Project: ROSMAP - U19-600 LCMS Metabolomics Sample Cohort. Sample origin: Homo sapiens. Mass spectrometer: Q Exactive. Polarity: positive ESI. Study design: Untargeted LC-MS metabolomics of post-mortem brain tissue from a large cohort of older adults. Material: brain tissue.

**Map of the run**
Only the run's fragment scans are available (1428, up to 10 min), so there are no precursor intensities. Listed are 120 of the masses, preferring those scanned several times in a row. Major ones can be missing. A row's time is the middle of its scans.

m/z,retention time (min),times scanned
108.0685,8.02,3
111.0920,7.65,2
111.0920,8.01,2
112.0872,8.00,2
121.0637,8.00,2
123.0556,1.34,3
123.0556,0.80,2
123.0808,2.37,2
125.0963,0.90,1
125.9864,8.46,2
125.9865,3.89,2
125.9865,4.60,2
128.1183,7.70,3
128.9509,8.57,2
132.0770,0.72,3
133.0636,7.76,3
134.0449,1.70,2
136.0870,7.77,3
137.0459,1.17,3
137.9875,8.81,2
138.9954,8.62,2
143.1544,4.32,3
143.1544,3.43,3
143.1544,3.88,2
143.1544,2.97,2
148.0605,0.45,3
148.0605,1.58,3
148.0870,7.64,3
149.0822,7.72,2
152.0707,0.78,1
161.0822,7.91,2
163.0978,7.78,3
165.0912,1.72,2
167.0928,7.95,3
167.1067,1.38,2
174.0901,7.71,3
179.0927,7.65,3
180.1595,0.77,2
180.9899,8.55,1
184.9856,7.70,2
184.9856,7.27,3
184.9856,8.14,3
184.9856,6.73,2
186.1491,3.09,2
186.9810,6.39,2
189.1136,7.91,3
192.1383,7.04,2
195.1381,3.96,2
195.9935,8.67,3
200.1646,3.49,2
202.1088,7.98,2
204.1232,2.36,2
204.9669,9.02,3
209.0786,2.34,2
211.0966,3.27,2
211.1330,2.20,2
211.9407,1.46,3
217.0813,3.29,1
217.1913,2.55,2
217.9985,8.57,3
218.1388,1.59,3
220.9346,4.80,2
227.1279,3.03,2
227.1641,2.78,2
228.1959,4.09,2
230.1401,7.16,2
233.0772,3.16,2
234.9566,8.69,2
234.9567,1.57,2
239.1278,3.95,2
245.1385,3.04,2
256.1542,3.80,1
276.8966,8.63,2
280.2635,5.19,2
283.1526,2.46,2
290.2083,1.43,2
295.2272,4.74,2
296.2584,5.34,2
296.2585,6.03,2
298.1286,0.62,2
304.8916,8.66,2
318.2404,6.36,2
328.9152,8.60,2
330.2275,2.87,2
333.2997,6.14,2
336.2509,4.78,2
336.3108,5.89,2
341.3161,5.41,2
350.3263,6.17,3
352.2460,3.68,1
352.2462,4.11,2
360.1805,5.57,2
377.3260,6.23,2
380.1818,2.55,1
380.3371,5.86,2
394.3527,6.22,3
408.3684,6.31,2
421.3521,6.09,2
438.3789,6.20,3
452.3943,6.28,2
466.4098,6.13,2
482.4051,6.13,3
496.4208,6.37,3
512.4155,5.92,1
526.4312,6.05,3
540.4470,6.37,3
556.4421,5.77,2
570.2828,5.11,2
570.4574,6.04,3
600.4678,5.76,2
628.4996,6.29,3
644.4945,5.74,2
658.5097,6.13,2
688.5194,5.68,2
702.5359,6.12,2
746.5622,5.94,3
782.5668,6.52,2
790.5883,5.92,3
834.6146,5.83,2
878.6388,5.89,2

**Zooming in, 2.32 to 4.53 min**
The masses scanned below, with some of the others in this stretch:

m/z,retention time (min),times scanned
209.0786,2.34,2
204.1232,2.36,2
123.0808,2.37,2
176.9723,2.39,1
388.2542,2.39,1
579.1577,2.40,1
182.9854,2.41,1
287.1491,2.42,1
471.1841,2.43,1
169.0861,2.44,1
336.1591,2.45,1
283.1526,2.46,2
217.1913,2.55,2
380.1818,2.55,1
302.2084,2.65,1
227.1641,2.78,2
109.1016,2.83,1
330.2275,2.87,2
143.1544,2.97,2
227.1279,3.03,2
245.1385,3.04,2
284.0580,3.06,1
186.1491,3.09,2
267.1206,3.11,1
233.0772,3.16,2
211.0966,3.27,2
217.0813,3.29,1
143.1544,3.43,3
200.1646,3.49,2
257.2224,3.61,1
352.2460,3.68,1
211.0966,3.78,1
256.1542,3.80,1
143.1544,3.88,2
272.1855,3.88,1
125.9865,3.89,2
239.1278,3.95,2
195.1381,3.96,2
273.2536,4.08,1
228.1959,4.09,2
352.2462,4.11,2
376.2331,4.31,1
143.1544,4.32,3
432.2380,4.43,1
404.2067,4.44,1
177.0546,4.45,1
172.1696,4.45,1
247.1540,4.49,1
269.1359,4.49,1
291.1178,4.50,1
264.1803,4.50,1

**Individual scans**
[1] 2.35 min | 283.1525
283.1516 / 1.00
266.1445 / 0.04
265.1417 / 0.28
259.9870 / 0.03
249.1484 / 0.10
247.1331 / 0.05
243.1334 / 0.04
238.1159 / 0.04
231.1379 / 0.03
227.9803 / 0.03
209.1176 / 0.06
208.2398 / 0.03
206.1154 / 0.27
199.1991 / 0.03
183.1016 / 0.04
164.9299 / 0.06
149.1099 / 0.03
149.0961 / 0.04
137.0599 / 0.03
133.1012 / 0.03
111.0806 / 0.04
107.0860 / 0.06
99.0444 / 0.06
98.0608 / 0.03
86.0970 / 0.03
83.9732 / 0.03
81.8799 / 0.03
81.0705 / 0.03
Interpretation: Precursor loses H2O to 265.1417, 2 H2O to 247.1331. Small ions: 149.0961 C10H13O+, 133.1012 C10H13+, 111.0806 C7H11O+, 107.0860 C8H11+, 99.0444 C5H7O2+, 98.0608 C5H8NO+, 86.0970 C5H12N+, 81.0705 C6H9+.

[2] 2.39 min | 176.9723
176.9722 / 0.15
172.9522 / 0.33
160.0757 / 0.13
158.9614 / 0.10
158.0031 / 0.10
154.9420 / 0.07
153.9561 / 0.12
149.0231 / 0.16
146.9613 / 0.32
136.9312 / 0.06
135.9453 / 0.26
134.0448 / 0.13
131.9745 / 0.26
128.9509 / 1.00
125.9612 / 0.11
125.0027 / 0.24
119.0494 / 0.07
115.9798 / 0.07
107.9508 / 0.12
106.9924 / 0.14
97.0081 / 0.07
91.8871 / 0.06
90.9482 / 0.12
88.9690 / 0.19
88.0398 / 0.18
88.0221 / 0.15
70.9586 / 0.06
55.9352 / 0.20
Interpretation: Reads as inorganic or metal-containing ion.

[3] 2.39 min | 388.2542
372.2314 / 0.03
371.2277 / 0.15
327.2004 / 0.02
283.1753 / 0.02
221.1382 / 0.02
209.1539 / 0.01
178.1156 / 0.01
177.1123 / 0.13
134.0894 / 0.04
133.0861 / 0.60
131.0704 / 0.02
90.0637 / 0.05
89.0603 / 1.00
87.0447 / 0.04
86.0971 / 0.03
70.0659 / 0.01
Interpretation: [M+NH4]+ of C16H34O9, probably Octaethylene glycol, OCCOCCOCCOCCOCCOCCOCCOCCO. Class: Organooxygen compounds.
Chance of each structure for C16H34O9 [M+NH4]+:
Octaethylene glycol, OCCOCCOCCOCCOCCOCCOCCOCCO (0.90)
something else (0.10)
Annotated peaks:
371.2277 = C16H35O9+ (NH3 lost)
177.1123 = C8H17O4+ (piece *CCOCCOCCOCCO)
133.0861 = C6H13O3+ (piece *CCOCCOCCO)
89.0603 = C4H9O2+ (piece *CCOCCO)

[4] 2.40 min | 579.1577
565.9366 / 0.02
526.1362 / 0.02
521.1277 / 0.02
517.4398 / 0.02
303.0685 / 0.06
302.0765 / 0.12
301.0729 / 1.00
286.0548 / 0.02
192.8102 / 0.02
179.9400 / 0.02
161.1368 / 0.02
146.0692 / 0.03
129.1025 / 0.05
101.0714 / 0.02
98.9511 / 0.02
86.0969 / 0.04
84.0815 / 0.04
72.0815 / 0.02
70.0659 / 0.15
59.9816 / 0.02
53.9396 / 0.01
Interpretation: Tentative composition C24H28N8NaO4S2+.
Annotated peaks:
129.1025 = C6H13N2O+
86.0969 = C5H12N+
70.0659 = C4H8N+

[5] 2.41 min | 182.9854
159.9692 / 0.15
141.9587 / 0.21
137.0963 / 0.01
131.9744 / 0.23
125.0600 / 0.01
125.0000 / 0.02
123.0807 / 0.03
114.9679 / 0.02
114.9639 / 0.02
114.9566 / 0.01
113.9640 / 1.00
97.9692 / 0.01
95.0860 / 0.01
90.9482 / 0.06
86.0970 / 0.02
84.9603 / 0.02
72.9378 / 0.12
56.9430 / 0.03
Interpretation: Reads as inorganic or metal-containing ion.

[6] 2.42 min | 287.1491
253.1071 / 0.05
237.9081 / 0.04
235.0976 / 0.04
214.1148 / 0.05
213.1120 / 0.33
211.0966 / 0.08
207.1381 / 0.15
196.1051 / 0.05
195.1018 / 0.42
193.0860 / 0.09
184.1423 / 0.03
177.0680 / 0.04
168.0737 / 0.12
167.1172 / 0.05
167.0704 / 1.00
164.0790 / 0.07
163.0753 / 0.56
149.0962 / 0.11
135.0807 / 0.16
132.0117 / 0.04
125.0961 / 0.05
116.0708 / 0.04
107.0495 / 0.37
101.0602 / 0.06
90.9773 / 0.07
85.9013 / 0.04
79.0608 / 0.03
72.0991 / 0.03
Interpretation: C14H23O6+; most likely C14H22O6 as [M+H]+. No structure assigned.
Chance of each structure for C14H22O6 [M+H]+:
COc1cc(CCCO)cc(OC)c1OC(CO)CO (0.14)
something else (0.86)
Annotated peaks:
253.1071 = C13H17O5+
235.0976 = C13H15O4+
213.1120 = C11H17O4+ (C3H6O2 lost)
211.0966 = C11H15O4+ (C3H8O2 lost)
207.1381 = C13H19O2+ (CH4O4 lost)
195.1018 = C11H15O3+ (C3H8O3 lost)
193.0860 = C11H13O3+
167.0704 = C9H11O3+ (C5H12O3 lost)
149.0962 = C10H13O+ (C4H10O5 lost)
135.0807 = C9H11O+ (C5H12O5 lost)
125.0961 = C8H13O+ (C6H10O5 lost)
107.0495 = C7H7O+ (C7H16O5 lost)
101.0602 = C5H9O2+ (C9H14O4 lost)

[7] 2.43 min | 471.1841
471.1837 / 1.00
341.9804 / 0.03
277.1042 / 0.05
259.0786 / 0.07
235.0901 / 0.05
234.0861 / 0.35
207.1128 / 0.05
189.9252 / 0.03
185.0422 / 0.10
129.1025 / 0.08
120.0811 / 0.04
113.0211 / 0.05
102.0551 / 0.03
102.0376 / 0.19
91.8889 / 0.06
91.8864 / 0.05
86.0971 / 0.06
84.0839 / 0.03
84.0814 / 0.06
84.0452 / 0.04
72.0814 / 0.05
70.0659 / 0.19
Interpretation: Small ions: 129.1025 C6H13N2O+, 120.0811 C8H10N+, 102.0551 C4H8NO2+, 86.0971 C5H12N+, 84.0814 C5H10N+, 72.0814 C4H10N+.

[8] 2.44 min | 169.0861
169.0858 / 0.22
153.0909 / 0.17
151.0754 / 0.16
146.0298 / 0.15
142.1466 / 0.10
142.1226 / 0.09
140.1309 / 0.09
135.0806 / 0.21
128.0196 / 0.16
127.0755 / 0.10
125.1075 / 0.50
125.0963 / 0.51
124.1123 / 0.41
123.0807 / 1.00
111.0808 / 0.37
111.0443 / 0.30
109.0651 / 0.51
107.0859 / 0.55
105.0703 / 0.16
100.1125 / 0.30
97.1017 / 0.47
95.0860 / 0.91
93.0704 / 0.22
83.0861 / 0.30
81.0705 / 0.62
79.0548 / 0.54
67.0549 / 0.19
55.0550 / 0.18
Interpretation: C9H13O3+; most likely C9H12O3 as [M+H]+. No structure assigned.
Annotated peaks:
169.0858 = C9H13O3+ precursor
151.0754 = C9H11O2+ (H2O lost)
127.0755 = C7H11O2+ (C2H2O lost)
125.0963 = C8H13O+ (CO2 lost)
123.0807 = C8H11O+ (CH2O2 lost)
111.0808 = C7H11O+ (C2H2O2 lost)
111.0443 = C6H7O2+ (C3H6O lost)
109.0651 = C7H9O+ (C2H4O2 lost)
107.0859 = C8H11+ (CH2O3 lost)
105.0703 = C8H9+ (CH2O2 + H2O lost)
97.1017 = C7H13+ (C2O3 lost)
95.0860 = C7H11+ (C2H2O3 lost)
93.0704 = C7H9+ (C2H4O3 lost)
83.0861 = C6H11+ (C3H2O3 lost)
81.0705 = C6H9+ (C3H4O3 lost)
79.0548 = C6H7+ (C3H6O3 lost)
67.0549 = C5H7+ (C4H6O3 lost)
55.0550 = C4H7+ (C5H6O3 lost)

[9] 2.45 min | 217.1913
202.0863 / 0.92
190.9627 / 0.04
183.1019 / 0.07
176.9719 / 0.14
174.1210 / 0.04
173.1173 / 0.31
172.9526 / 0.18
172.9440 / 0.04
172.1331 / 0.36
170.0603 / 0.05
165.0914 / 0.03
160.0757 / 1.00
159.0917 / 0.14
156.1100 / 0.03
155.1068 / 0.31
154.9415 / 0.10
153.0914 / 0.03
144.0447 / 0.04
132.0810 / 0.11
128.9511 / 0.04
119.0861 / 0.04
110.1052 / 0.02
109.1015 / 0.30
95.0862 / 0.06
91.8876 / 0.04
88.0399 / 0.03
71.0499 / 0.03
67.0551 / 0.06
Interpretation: Tentative composition C11H25N2O2+. Another ion of the same compound would help confirm this. Some main peaks are unassigned, so the spectrum may be mixed.

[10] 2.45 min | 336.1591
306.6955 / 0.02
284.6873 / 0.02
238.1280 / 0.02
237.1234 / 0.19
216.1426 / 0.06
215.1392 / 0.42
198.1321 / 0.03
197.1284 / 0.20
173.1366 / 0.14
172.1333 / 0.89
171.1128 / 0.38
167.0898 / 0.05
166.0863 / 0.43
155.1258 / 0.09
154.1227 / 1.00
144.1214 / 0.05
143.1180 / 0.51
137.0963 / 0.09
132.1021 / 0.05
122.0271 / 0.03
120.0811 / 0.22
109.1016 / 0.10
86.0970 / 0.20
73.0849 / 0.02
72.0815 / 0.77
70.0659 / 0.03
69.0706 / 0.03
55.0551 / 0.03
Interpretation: Tentative composition C13H26N3O5S+. The call may need more than this one scan.
Annotated peaks:
237.1234 = C12H17N2O3+
215.1392 = C10H19N2O3+ (C3H7NO2S lost)
197.1284 = C10H17N2O2+ (C3H9NO3S lost)
172.1333 = C9H18NO2+ (C4H8N2O3S lost)
171.1128 = C8H15N2O2+ (C5H11NO3S lost)
166.0863 = C9H12NO2+
154.1227 = C9H16NO+ (C4H10N2O4S lost)
143.1180 = C7H15N2O+ (C6H11NO4S lost)
137.0963 = C9H13O+ (C4H13N3O4S lost)
132.1021 = C6H14NO2+
120.0811 = C8H10N+
109.1016 = C8H13+
86.0970 = C5H12N+
72.0815 = C4H10N+

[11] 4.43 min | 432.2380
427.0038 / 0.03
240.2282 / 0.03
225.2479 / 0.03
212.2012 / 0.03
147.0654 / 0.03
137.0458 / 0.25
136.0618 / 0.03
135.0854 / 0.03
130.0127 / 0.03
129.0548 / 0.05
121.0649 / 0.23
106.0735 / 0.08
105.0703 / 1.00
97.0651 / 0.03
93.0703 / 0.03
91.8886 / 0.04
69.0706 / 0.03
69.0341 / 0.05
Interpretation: C24H34NO6+; most likely C24H30O6 as [M+NH4]+. No structure assigned. This scan alone may not settle the call.
Annotated peaks:
137.0458 = C4H9O5+
129.0548 = C6H9O3+
121.0649 = C8H9O+
105.0703 = C8H9+
69.0341 = C4H5O+

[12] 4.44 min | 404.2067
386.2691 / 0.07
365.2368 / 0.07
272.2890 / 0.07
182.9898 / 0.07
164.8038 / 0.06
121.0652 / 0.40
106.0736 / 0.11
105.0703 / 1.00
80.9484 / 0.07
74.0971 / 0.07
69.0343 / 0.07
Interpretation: Tentatively Cc1ccc(C2OC3COC(c4ccc(C)cc4)OC3C(C(O)CO)O2)cc1 (C22H26O6, [M+NH4]+).
Chance of each structure for C22H26O6 [M+NH4]+:
Cc1ccc(C2OC3COC(c4ccc(C)cc4)OC3C(C(O)CO)O2)cc1 (0.60)
something else (0.40)
Annotated peaks:
121.0652 = C8H9O+
105.0703 = C8H9+
69.0343 = C4H5O+

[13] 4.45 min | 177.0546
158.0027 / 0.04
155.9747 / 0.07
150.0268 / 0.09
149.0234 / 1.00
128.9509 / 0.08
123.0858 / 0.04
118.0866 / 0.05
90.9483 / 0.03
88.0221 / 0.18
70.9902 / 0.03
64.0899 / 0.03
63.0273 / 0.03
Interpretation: Tentatively Monoethyl phthalate, CCOC(=O)c1ccccc1C(=O)O (C10H10O4, [M+H-H2O]+). This scan alone may not settle the call.
Chance of each structure for C10H10O4 [M+H-H2O]+:
Monoethyl phthalate, CCOC(=O)c1ccccc1C(=O)O (0.52)
something else (0.48)
Annotated peaks:
149.0234 = C8H5O3+ (C2H4 lost)

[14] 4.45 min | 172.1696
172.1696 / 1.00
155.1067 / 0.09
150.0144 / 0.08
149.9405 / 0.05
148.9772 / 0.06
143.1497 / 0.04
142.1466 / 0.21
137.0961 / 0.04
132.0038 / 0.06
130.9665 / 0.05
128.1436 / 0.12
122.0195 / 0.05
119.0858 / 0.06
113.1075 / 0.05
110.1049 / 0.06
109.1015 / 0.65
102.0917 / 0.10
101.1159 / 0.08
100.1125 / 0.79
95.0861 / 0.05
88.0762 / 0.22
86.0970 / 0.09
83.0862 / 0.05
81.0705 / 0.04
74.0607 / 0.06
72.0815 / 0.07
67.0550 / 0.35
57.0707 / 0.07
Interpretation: C10H22NO+; most likely C10H21NO as [M+H]+. No structure assigned.
Annotated peaks:
172.1696 = C10H22NO+ precursor
128.1436 = C8H18N+ (C2H4O lost)
109.1015 = C8H13+
102.0917 = C5H12NO+ (C5H10 lost)
100.1125 = C6H14N+ (C4H8O lost)
95.0861 = C7H11+
88.0762 = C4H10NO+ (C6H12 lost)
86.0970 = C5H12N+ (C5H10O lost)
83.0862 = C6H11+ (C4H11NO lost)
81.0705 = C6H9+
74.0607 = C3H8NO+ (C7H14 lost)
72.0815 = C4H10N+ (C6H12O lost)
67.0550 = C5H7+
57.0707 = C4H9+ (C6H13NO lost)

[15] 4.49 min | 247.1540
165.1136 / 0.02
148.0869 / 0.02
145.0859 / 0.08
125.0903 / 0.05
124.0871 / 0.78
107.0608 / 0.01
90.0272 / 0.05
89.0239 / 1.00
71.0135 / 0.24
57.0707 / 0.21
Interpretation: Tentatively dibutyl (s)-malate, CCCCOC(=O)CC(O)C(=O)OCCCC (C12H22O5, [M+H]+). Class: Hydroxy acids and derivatives.
Chance of each structure for C12H22O5 [M+H]+:
dibutyl (s)-malate, CCCCOC(=O)CC(O)C(=O)OCCCC (0.67)
something else (0.33)
Annotated peaks:
145.0859 = C7H13O3+ (C5H10O2 lost)
89.0239 = C3H5O3+ (C9H18O2 lost)
71.0135 = C3H3O2+ (C9H20O3 lost)
57.0707 = C4H9+ (C8H14O5 lost)

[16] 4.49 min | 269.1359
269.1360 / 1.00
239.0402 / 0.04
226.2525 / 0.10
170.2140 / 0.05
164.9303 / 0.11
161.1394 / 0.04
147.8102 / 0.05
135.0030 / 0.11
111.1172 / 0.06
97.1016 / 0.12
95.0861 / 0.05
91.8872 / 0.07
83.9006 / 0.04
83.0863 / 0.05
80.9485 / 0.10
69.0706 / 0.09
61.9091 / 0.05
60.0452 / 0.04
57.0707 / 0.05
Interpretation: Appears at about the same time as scan 15, and the two masses fit one molecule, C12H22O5, as [M+H]+ there and [M+Na]+ here. So this ion is probably C12H22NaO5+.

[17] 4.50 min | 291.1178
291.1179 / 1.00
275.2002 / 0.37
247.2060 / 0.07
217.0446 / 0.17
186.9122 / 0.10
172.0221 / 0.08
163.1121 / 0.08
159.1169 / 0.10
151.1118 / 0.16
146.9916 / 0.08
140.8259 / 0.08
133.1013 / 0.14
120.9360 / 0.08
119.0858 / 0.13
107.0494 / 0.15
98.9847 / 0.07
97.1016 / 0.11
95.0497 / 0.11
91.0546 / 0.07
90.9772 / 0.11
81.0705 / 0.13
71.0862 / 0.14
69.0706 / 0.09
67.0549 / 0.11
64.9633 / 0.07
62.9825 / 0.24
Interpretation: Elutes with scan 15, and the two masses fit one molecule, C12H22O5, as [M+H]+ there and [M+2Na-H]+ here. Going by this scan only: Small ions: 163.1121 C11H15O+, 159.1169 C12H15+, 151.1118 C10H15O+, 133.1013 C10H13+, 119.0858 C9H11+, 107.0494 C7H7O+, 97.1016 C7H13+, 95.0497 C6H7O+, 91.0546 C7H7+, 81.0705 C6H9+.

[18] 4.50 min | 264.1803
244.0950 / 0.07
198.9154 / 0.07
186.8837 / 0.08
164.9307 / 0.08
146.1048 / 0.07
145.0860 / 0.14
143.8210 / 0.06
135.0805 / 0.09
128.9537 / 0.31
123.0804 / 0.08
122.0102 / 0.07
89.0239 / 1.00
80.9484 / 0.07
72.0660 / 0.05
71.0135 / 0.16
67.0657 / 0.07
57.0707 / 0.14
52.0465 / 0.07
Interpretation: Appears at about the same time as scan 15, and together they fit one molecule, C12H22O5, as [M+H]+ there and [M+NH4]+ here. The ion is then C12H26NO5+.
Annotated peaks:
145.0860 = C7H13O3+ (C5H13NO2 lost)
135.0805 = C9H11O+
123.0804 = C8H11O+
89.0239 = C3H5O3+ (C9H21NO2 lost)
71.0135 = C3H3O2+
57.0707 = C4H9+

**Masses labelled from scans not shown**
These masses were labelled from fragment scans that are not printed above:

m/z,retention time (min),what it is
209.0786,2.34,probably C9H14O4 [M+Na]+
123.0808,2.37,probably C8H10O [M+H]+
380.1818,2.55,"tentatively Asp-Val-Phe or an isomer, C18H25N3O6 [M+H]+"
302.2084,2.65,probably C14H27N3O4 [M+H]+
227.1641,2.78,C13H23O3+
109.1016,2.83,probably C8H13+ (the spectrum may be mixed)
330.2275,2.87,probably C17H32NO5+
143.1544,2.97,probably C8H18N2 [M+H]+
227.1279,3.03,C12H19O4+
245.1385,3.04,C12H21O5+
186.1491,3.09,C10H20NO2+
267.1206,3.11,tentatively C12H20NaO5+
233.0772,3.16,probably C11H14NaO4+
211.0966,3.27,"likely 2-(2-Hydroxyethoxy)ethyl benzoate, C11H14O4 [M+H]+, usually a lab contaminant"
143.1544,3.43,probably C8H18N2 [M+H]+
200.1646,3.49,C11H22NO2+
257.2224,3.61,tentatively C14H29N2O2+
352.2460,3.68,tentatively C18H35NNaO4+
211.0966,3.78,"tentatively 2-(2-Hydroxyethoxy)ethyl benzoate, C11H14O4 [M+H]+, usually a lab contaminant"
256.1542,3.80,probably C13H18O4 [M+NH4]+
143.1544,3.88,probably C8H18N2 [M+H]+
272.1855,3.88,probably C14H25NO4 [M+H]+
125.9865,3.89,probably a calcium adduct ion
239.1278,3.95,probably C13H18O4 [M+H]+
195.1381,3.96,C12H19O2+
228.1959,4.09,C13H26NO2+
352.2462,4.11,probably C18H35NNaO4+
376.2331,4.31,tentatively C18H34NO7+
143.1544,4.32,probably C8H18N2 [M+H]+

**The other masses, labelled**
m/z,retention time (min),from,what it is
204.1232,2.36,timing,probably [M+NH4]+ of the molecule that gives 209.0786 (C9H14O4)
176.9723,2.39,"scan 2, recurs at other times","probably an inorganic or metal-containing ion (perhaps background, or a peak's tail)"
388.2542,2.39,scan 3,"likely Octaethylene glycol, C16H34O9 [M+NH4]+, usually a lab contaminant"
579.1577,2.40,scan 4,tentatively C24H28N8NaO4S2+
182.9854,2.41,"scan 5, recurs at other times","probably an inorganic or metal-containing ion (perhaps background, or a peak's tail)"
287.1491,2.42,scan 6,probably C14H22O6 [M+H]+
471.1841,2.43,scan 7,unknown
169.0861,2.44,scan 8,probably C9H12O3 [M+H]+
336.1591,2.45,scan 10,tentatively C13H26N3O5S+
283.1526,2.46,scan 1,unknown
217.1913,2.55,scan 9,tentatively C11H25N2O2+ (the spectrum may be mixed)
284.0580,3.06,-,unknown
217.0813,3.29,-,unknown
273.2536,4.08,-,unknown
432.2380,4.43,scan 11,probably C24H30O6 [M+NH4]+
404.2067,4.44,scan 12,"tentatively Cc1ccc(C2OC3COC(c4ccc(C)cc4)OC3C(C(O)CO)O2)cc1, C22H26O6 [M+NH4]+"
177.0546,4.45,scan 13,"tentatively Monoethyl phthalate, C10H10O4 [M+H-H2O]+, usually a lab contaminant"
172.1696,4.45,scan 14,probably C10H21NO [M+H]+
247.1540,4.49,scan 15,"tentatively dibutyl (s)-malate, C12H22O5 [M+H]+, usually a lab contaminant"
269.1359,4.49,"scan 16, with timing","probably [M+Na]+ of the molecule that gives 247.1540 (tentatively dibutyl (s)-malate), usually a lab contaminant"
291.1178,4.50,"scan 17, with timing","probably [M+2Na-H]+ of the molecule that gives 247.1540 (tentatively dibutyl (s)-malate), usually a lab contaminant"
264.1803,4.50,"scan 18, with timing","probably [M+NH4]+ of the molecule that gives 247.1540 (tentatively dibutyl (s)-malate), usually a lab contaminant"

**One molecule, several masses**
- At 2.34 min, 2 masses probably come from one molecule, C9H14O4: 209.0786 [M+Na]+ and 204.1232 [M+NH4]+.
- At 4.49 min, 4 masses probably come from one molecule, tentatively dibutyl (s)-malate (C12H22O5), usually a lab contaminant: 247.1540 [M+H]+, 269.1359 [M+Na]+, 264.1803 [M+NH4]+ and 291.1178 [M+2Na-H]+.